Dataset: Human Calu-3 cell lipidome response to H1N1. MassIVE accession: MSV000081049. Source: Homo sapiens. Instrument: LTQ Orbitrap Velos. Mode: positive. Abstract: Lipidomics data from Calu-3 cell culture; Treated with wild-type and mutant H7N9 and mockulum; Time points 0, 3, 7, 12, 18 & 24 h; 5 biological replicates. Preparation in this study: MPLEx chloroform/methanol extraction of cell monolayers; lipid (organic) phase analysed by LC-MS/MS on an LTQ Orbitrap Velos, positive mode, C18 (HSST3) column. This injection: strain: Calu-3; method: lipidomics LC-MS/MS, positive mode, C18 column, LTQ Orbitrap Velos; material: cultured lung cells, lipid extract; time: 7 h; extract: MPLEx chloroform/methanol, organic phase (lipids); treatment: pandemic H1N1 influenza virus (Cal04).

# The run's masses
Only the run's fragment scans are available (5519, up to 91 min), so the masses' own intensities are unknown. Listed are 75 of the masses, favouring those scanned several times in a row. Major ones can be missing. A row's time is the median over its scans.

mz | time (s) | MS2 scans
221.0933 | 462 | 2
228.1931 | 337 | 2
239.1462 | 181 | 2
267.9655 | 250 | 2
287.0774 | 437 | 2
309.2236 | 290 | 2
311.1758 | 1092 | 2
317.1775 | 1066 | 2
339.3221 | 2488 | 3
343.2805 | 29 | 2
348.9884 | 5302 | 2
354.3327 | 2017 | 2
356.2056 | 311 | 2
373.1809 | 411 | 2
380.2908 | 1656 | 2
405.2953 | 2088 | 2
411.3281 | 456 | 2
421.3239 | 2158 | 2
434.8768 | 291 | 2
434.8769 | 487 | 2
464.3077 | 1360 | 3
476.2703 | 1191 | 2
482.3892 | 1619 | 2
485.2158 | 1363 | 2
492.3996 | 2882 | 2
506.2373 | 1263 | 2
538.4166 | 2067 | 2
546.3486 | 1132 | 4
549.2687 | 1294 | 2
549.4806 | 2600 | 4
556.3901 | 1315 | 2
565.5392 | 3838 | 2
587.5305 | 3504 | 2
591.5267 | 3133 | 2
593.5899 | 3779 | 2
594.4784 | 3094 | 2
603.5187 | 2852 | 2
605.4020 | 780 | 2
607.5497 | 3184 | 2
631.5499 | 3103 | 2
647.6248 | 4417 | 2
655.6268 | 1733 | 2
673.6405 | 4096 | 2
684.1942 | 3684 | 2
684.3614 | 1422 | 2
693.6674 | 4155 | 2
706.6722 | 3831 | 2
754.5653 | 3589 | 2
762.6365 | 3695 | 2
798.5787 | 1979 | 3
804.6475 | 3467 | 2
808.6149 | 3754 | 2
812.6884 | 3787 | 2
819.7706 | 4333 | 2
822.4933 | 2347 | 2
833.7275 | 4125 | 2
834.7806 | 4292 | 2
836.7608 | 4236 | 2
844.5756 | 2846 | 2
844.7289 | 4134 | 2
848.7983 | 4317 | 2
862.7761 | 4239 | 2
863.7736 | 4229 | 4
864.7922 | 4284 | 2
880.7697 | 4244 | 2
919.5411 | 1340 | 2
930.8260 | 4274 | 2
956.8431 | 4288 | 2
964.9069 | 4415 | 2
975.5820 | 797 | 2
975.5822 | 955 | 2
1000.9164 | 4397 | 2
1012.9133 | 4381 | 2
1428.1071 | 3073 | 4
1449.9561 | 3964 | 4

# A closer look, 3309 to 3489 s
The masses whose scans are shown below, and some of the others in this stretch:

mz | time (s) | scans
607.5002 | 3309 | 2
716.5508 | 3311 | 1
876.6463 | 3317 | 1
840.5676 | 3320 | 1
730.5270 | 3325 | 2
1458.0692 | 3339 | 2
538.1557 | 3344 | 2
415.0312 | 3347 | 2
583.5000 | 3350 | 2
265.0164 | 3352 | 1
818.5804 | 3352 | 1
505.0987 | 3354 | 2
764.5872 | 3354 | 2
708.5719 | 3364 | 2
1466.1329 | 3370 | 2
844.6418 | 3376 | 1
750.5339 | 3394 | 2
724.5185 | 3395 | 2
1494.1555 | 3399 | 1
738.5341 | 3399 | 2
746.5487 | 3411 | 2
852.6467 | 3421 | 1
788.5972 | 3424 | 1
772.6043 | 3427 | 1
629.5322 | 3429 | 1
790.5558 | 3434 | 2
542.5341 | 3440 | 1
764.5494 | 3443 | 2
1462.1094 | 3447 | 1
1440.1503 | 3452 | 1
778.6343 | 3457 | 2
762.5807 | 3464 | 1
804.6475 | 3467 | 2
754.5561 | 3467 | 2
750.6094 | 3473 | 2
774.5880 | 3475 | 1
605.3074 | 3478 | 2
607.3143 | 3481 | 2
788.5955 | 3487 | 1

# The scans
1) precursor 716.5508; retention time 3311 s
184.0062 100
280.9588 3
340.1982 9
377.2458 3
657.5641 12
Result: Ion formula probably C40H77NO7P+. The selected precursor is its M+2 isotope peak.

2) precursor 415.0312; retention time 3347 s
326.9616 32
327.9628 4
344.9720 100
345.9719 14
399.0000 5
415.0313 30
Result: Likely inorganic or metal-containing ion.

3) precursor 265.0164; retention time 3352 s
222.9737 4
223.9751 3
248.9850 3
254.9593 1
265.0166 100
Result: Likely inorganic or metal-containing ion.

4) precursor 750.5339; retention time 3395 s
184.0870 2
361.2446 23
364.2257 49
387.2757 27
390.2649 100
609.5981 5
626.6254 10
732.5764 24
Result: Ranked ion formulas (unconfirmed): C39H76NO12+ 0.22.

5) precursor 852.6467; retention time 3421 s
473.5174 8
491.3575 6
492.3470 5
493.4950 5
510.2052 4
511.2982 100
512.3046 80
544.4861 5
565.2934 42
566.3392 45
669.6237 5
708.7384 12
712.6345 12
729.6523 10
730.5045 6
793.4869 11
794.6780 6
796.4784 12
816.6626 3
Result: Ion formula probably C49H91NO8P+. This scan alone may not settle the call.

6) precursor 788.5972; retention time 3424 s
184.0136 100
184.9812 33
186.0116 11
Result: Ion formula probably C44H85NO8P+. The selected precursor is its M+2 isotope peak.

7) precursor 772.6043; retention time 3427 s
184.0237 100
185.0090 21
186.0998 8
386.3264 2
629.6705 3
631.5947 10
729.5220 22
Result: Ion formula probably C44H85NO7P+. The selected precursor is its M+2 isotope peak.

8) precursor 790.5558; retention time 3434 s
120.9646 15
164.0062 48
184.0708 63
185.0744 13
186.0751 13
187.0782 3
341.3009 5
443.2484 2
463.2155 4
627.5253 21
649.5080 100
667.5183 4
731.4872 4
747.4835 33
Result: Composition C42H81NO10P+; not identified further. This scan alone may not settle the call.

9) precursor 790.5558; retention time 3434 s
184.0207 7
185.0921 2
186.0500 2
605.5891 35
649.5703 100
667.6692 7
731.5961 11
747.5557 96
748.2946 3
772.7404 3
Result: Ion formula probably C42H81NO10P+. This scan alone may not settle the call.
Annotated peaks:
  605.5891 = C40H77O3+
  649.5703 = C41H78O3P+
  747.5557 = C41H80O9P+ (loss of HNCO)

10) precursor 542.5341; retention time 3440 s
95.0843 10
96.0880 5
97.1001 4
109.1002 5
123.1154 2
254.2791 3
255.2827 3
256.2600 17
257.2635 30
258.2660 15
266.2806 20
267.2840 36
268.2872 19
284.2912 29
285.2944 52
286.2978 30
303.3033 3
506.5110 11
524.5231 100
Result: Mass differences fit H2O to 524.5231, 2 H2O to 506.5110.

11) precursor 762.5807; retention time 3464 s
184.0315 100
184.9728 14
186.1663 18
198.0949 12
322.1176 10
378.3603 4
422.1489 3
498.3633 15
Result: A weak lead: PE O-40:5, C45H82NO7P, [M+H-H2O]+.

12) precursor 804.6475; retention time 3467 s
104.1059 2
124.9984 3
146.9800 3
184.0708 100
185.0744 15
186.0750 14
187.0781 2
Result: Composition C45H91NO8P+; not identified further.

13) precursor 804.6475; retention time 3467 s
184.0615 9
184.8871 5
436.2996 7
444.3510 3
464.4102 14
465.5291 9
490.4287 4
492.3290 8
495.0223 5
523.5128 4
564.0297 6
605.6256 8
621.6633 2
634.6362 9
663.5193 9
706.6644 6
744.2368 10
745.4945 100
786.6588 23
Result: Composition C45H91NO8P+; not identified further. This scan alone may not settle the call. Some main peaks are unassigned, so the spectrum may be mixed.

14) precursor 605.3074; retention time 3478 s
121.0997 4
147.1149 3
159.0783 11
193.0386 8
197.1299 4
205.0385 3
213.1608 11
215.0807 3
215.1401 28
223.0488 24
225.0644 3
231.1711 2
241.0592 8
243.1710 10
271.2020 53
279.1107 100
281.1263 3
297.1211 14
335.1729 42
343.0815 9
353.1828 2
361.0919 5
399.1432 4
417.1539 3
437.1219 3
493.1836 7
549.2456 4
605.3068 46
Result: Ranked ion formulas (unconfirmed): C31H45N2O10+ 0.10.

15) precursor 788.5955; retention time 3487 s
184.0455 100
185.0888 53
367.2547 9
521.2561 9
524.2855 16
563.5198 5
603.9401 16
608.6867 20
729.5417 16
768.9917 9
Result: Ion formula probably C44H85NO8P+. The selected precursor is its M+2 isotope peak.

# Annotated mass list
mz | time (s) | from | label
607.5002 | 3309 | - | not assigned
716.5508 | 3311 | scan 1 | perhaps an isotope peak of C40H77NO7P+
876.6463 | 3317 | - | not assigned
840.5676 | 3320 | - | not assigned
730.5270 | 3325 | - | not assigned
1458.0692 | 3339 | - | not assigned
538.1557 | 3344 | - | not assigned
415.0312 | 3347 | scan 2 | probably an inorganic or metal-containing ion
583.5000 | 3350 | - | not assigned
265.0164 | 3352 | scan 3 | probably an inorganic or metal-containing ion
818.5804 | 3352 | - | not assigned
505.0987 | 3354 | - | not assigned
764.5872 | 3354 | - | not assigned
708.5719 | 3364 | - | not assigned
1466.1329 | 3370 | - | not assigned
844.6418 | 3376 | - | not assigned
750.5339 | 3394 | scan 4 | not assigned
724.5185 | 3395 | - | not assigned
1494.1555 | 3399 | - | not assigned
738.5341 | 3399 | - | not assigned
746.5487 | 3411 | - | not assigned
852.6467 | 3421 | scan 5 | tentatively C49H91NO8P+
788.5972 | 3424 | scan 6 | perhaps an isotope peak of C44H85NO8P+
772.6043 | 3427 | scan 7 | perhaps an isotope peak of C44H85NO7P+
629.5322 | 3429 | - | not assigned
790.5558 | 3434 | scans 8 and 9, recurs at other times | probably C42H81NO10P+ (perhaps background, or a peak's tail)
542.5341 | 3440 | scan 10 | not assigned
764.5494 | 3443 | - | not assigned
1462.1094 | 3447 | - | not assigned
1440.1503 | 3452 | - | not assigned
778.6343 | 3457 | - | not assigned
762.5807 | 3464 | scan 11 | tentatively PE O-40:5, C45H82NO7P [M+H-H2O]+
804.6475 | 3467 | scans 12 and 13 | probably C45H91NO8P+
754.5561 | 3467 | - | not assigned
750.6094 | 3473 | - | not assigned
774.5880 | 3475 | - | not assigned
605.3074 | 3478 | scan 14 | not assigned
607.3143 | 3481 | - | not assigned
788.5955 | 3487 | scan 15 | perhaps an isotope peak of C44H85NO8P+